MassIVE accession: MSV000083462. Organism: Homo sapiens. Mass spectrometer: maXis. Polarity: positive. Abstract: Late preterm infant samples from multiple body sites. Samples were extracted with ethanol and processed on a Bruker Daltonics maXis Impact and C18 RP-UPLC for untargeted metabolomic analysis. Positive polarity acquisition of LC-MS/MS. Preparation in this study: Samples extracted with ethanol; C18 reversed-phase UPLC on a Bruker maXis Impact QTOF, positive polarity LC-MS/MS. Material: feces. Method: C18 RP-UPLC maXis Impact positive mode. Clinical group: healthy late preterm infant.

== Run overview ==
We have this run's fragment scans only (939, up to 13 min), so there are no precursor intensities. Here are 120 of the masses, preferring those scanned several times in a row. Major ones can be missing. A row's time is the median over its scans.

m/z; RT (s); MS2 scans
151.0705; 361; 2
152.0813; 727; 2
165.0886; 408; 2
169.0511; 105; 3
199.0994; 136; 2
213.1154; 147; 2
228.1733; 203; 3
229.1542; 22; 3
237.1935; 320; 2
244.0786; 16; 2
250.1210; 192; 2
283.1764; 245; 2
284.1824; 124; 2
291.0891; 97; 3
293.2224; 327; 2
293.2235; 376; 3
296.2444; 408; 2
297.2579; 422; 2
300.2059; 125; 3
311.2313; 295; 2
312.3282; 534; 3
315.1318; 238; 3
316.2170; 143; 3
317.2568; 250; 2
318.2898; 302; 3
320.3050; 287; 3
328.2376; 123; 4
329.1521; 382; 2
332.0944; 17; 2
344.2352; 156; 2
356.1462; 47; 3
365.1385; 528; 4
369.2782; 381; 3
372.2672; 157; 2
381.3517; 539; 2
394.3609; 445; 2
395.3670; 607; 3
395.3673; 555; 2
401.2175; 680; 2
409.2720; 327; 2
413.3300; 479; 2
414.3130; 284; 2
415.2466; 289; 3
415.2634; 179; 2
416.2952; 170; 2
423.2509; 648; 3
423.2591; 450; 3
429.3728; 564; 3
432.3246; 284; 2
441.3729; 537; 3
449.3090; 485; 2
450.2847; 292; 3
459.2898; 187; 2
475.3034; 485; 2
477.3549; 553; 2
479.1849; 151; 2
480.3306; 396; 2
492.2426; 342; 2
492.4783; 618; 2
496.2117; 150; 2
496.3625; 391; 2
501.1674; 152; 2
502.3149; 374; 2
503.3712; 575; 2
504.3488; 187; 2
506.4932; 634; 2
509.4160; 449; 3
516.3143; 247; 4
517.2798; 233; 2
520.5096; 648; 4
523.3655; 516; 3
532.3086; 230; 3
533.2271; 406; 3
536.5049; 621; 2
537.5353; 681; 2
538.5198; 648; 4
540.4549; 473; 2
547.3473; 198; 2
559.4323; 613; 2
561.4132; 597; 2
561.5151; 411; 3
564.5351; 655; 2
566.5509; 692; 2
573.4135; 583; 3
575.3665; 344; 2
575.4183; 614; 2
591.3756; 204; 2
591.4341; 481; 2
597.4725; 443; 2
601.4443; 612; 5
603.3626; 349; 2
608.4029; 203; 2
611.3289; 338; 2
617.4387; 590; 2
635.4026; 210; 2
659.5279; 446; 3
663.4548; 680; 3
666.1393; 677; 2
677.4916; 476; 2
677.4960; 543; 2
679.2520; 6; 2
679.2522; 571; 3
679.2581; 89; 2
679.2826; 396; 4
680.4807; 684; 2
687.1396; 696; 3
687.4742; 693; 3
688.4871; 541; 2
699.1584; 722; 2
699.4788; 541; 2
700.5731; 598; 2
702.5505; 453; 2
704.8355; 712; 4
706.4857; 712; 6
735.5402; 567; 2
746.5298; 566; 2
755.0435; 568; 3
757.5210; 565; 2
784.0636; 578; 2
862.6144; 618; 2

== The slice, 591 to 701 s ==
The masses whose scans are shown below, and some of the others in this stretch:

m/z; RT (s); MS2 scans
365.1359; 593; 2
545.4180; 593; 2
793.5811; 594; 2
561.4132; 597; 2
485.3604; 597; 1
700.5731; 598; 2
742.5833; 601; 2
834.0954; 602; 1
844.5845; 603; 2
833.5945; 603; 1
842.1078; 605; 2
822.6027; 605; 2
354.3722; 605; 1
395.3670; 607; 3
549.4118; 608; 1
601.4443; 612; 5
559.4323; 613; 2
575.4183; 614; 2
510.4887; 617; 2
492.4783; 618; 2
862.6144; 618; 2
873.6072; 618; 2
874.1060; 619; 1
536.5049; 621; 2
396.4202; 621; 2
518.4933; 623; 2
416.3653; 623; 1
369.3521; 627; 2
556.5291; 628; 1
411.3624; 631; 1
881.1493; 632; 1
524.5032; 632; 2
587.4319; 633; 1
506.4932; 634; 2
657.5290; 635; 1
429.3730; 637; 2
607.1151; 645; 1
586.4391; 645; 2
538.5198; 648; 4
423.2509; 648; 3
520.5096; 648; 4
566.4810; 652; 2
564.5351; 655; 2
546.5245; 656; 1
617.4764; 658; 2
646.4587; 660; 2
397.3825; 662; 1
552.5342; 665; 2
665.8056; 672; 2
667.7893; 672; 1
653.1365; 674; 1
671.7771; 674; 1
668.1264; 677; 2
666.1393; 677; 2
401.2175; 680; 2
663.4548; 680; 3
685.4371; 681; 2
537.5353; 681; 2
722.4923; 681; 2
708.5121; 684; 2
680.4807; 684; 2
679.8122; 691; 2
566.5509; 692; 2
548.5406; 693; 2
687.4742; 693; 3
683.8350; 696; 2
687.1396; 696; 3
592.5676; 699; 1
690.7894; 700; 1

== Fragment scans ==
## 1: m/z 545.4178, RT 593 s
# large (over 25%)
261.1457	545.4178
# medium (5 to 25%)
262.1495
Ion formula probably C32H58NaO5+. (p = 0.80).
Assigned peaks: 261.1457: C14H22NaO3+; 545.4178: C32H58NaO5+ precursor

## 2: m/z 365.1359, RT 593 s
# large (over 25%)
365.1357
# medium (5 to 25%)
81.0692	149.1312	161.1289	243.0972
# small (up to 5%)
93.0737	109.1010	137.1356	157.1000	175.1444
Ion formula probably C20H22NaO5+. A better scan would help confirm this.

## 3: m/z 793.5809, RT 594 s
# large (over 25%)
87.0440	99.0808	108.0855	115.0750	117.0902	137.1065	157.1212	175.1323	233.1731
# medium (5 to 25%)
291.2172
By mass alone: 137.1065 C8H13N2+, 99.0808 C6H11O+, 87.0440 C4H7O2+.

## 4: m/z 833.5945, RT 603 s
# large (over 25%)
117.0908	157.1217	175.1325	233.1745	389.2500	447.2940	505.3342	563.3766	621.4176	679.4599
Unknown.

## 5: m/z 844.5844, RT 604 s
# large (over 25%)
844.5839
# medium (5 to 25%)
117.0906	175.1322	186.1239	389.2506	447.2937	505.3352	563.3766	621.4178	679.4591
No annotation.

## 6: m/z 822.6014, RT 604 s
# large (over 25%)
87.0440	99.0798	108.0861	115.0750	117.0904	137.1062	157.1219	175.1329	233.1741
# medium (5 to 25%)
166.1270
By mass alone: 87.0440 C4H7O2+.

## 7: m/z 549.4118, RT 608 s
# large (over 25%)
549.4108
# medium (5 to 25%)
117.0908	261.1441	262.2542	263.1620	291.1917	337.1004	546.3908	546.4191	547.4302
Unassigned.

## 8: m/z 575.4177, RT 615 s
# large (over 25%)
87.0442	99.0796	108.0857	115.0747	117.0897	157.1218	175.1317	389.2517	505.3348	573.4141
By mass alone: 87.0442 C4H7O2+.

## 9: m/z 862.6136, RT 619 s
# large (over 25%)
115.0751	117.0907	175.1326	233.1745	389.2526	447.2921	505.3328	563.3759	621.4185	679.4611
Unassigned.

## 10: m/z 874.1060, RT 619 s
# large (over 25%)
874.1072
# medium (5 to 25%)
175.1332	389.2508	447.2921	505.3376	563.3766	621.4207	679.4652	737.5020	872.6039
No annotation.

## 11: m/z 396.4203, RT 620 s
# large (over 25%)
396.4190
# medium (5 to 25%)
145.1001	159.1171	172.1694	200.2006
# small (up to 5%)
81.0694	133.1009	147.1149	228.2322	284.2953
Ion formula probably C26H54NO+.

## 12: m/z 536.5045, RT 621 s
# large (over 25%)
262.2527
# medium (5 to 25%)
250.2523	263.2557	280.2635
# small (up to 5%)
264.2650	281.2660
A weak lead: Cer 34:2;O2, C34H65NO3, [M+H]+. (p = 0.54).
Assigned peaks: 250.2523: C17H32N+; 262.2527: C18H32N+; 280.2635: C18H34NO+

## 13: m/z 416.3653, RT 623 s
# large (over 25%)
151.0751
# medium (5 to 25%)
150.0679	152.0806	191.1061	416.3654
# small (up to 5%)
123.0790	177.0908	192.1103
Formula candidates: C24H51NO2P+, score 0.11.

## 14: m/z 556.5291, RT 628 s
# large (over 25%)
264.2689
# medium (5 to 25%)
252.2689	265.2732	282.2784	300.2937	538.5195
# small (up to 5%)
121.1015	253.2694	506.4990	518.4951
A weak lead: Cer 34:0;O3, C34H69NO4, [M+H]+. (p = 0.59).
Assigned peaks: 252.2689: C17H34N+; 264.2689: C18H34N+; 282.2784: C18H36NO+; 538.5195: C34H68NO3+

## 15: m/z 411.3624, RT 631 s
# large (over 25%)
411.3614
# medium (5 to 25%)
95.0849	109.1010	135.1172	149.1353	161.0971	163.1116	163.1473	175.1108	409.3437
Likely formula C29H46O ([M+H]+, ion C29H47O+). (p = 0.82). Likely class: Steroids and steroid derivatives.
Possible structures for C29H46O [M+H]+ (probability): Stigmasta-4,6-dien-3-one, CCC(CCC(C)C1CCC2C3C=CC4=CC(=O)CCC4(C)C3CCC12C)C(C)C (39%); Stigmasta-3,5-dien-7-one, CCC(CCC(C)C1CCC2C3C(=O)C=C4C=CCCC4(C)C3CCC12C)C(C)C (7%); not listed (54%)
Assigned peaks: 95.0849: C7H11+; 109.1010: C8H13+; 135.1172: C10H15+; 163.1116: C11H15O+; 163.1473: C12H19+; 175.1108: C12H15O+; 411.3614: C29H47O+ precursor

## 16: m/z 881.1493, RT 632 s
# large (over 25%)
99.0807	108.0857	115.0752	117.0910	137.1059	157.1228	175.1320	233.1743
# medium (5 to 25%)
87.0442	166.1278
By mass alone: 157.1228 C9H17O2+, 99.0807 C6H11O+, 87.0442 C4H7O2+.

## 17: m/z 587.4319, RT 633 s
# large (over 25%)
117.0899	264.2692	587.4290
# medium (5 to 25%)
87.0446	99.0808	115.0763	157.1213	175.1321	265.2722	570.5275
By mass alone: 115.0763 C6H11O2+, 99.0808 C6H11O+, 87.0446 C4H7O2+.

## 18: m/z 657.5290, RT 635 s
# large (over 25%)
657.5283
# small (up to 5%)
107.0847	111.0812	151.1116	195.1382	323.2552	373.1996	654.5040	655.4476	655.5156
Composition C36H74NaO8+; not identified further. Another ion of the same compound would help confirm this.

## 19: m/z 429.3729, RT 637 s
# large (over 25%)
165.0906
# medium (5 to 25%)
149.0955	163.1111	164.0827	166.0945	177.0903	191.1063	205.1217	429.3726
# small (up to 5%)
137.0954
Likely formula C29H48O2 ([M+H]+, ion C29H49O2+). (p = 0.74). Likely class: Prenol lipids.
Assigned peaks: 137.0954: C9H13O+; 149.0955: C10H13O+; 163.1111: C11H15O+; 164.0827: C10H12O2+•; 165.0906: C10H13O2+; 177.0903: C11H13O2+; 191.1063: C12H15O2+; 205.1217: C13H17O2+; 429.3726: C29H49O2+ precursor

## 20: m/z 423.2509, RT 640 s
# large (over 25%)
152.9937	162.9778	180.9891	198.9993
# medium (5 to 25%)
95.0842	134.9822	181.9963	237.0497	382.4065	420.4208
Ion formula probably C20H40O7P+. Another ion of the same compound would help confirm this. (p = 0.71).
Assigned peaks: 152.9937: C3H6O5P+; 180.9891: C4H6O6P+; 198.9993: C4H8O7P+

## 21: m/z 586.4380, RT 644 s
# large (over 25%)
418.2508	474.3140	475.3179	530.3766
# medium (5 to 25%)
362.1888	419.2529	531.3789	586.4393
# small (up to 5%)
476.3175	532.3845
Likely formula C36H60NO3P ([M+H]+, ion C36H61NO3P+). (p = 0.82). Likely class: Benzene and substituted derivatives.
Possible structures for C36H60NO3P [M+H]+ (probability): CCCCN(CCCC)P(=O)(Oc1ccc(C(C)(C)C)cc1C(C)(C)C)Oc1ccc(C(C)(C)C)cc1C(C)(C)C (in silico) (11%); CC(C)(C)c1cc(C(C)(C)C)c(OP(N)(=O)Oc2c(C(C)(C)C)cc(C(C)(C)C)cc2C(C)(C)C)c(C(C)(C)C)c1 (in silico) (3%); not listed (86%)
Assigned peaks: 362.1888: C20H29NO3P+; 418.2508: C24H37NO3P+; 474.3140: C28H45NO3P+; 530.3766: C32H53NO3P+; 586.4393: C36H61NO3P+ precursor

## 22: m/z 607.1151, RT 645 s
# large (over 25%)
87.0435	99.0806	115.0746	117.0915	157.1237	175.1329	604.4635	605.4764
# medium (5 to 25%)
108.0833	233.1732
By mass alone: 117.0915 C6H13O2+, 99.0806 C6H11O+, 87.0435 C4H7O2+.

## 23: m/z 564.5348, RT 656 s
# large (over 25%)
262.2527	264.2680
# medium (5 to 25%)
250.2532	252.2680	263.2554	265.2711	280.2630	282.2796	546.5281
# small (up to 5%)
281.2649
Level 3: Cer 36:2;O2 | C36H69NO3 | [M+H]+. Only the total of carbons and double bonds is known.
Assigned peaks: 250.2532: C17H32N+; 252.2680: C17H34N+; 262.2527: C18H32N+; 264.2680: C18H34N+; 280.2630: C18H34NO+; 282.2796: C18H36NO+

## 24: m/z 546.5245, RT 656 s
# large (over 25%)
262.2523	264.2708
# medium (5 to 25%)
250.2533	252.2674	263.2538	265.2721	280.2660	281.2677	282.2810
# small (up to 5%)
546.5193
Appears at about the same time as scan 23, and together they fit one molecule, C36H69NO3, as [M+H]+ there and [M+H-H2O]+ here. That would make the ion C36H68NO2+.
Assigned peaks: 250.2533: C17H32N+; 252.2674: C17H34N+; 262.2523: C18H32N+; 546.5193: C36H68NO2+ precursor

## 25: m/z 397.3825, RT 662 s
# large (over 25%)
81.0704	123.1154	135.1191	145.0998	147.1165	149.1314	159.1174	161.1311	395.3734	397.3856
Ion formula probably C29H49+. A better scan would help confirm this.

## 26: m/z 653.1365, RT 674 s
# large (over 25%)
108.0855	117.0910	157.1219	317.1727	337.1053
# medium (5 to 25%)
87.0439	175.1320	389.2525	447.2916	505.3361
By mass alone: 87.0439 C4H7O2+. Formula candidates: C28H29O18+, score 0.48.

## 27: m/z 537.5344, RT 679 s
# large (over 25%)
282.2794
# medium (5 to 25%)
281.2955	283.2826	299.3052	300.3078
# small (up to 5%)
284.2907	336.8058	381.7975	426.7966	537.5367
Tentatively N-[2-(hexadecanoylamino)ethyl]hexadecanamide, CCCCCCCCCCCCCCCC(=O)NCCNC(=O)CCCCCCCCCCCCCCC or a related isomer (C34H68N2O2, [M+H]+). (p = 0.66). Likely class: Fatty Acyls.
Assigned peaks: 281.2955: C18H37N2+; 282.2794: C18H36NO+; 299.3052: C18H39N2O+; 537.5367: C34H69N2O2+ precursor

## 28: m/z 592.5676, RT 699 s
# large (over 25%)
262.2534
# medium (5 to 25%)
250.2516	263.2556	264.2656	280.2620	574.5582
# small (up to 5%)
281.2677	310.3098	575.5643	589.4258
A weak lead: Cer 38:2;O2, C38H73NO3, [M+H]+. (p = 0.69).
Assigned peaks: 250.2516: C17H32N+; 262.2534: C18H32N+; 280.2620: C18H34NO+; 574.5582: C38H72NO2+

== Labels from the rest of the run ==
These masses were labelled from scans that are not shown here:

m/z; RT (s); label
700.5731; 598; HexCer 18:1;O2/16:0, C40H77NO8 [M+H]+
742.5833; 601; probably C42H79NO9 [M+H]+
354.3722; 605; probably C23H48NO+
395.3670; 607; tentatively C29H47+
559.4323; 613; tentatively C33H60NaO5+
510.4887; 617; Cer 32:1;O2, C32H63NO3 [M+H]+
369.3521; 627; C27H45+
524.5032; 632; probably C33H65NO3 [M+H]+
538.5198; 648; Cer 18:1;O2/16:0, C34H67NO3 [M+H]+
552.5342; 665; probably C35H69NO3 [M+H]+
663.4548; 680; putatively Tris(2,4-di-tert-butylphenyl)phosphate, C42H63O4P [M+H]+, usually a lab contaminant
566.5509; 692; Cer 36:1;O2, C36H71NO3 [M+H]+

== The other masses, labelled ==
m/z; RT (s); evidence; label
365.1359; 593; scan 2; tentatively C20H22NaO5+
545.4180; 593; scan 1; tentatively C32H58NaO5+
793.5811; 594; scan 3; not assigned
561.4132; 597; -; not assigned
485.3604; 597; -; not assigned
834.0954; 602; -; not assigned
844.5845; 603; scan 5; not assigned
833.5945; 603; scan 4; not assigned
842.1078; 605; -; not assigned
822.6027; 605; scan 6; not assigned
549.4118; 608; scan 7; not assigned
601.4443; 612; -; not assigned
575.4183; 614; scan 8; not assigned
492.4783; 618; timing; probably [M+H-H2O]+ of the molecule that gives 510.4887 (Cer 32:1;O2)
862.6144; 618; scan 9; not assigned
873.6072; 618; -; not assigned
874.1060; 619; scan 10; not assigned
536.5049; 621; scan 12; tentatively Cer 34:2;O2, C34H65NO3 [M+H]+
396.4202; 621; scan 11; tentatively C26H54NO+
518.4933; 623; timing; probably [M+H-H2O]+ of the molecule that gives 536.5049 (tentatively Cer 34:2;O2)
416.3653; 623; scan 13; not assigned
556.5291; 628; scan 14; tentatively Cer 34:0;O3, C34H69NO4 [M+H]+
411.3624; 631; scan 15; probably C29H46O [M+H]+
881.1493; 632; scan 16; not assigned
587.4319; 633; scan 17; not assigned
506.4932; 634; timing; probably [M+H-H2O]+ of the molecule that gives 524.5032 (C33H65NO3)
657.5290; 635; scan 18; probably C36H74NaO8+
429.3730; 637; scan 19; probably C29H48O2 [M+H]+
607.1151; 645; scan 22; not assigned
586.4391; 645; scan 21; probably C36H60NO3P [M+H]+
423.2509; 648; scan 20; tentatively C20H40O7P+
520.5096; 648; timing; probably [M+H-H2O]+ of the molecule that gives 538.5198 (Cer 18:1;O2/16:0)
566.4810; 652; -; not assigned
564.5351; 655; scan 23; Cer 36:2;O2, C36H69NO3 [M+H]+
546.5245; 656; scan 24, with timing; probably [M+H-H2O]+ of the molecule that gives 564.5351 (Cer 36:2;O2)
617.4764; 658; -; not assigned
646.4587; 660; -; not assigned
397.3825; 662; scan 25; tentatively C29H49+
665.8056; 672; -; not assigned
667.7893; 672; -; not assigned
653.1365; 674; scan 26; not assigned
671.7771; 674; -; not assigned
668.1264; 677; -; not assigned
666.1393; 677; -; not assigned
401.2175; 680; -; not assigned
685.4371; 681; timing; probably [M+Na]+ of the molecule that gives 663.4548 (putatively Tris(2,4-di-tert-butylphenyl)phosphate), usually a lab contaminant
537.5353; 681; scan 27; tentatively N-[2-(hexadecanoylamino)ethyl]hexadecanamide or an isomer, C34H68N2O2 [M+H]+, usually a lab contaminant
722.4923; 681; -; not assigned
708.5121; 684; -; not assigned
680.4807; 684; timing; probably [M+NH4]+ of the molecule that gives 663.4548 (putatively Tris(2,4-di-tert-butylphenyl)phosphate), usually a lab contaminant
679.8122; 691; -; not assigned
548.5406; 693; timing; probably [M+H-H2O]+ of the molecule that gives 566.5509 (Cer 36:1;O2)
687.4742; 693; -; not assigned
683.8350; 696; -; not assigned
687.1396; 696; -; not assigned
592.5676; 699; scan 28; tentatively Cer 38:2;O2, C38H73NO3 [M+H]+
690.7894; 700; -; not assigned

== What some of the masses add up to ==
- At 617 s, 2 masses probably come from one molecule, Cer 32:1;O2 (C32H63NO3): 510.4887 [M+H]+ and 492.4783 [M+H-H2O]+.
- At 621 s, 2 masses probably come from one molecule, tentatively Cer 34:2;O2 (C34H65NO3): 536.5049 [M+H]+ and 518.4933 [M+H-H2O]+.
- At 632 s, 2 masses probably come from one molecule, C33H65NO3: 524.5032 [M+H]+ and 506.4932 [M+H-H2O]+.
- At 648 s, 2 masses probably come from one molecule, Cer 18:1;O2/16:0 (C34H67NO3): 538.5198 [M+H]+ and 520.5096 [M+H-H2O]+.
- At 655 s, 2 masses probably come from one molecule, Cer 36:2;O2 (C36H69NO3): 564.5351 [M+H]+ and 546.5245 [M+H-H2O]+.
- At 680 s, 3 masses probably come from one molecule, putatively Tris(2,4-di-tert-butylphenyl)phosphate (C42H63O4P), usually a lab contaminant: 663.4548 [M+H]+, 685.4371 [M+Na]+ and 680.4807 [M+NH4]+.
- At 692 s, 2 masses probably come from one molecule, Cer 36:1;O2 (C36H71NO3): 566.5509 [M+H]+ and 548.5406 [M+H-H2O]+.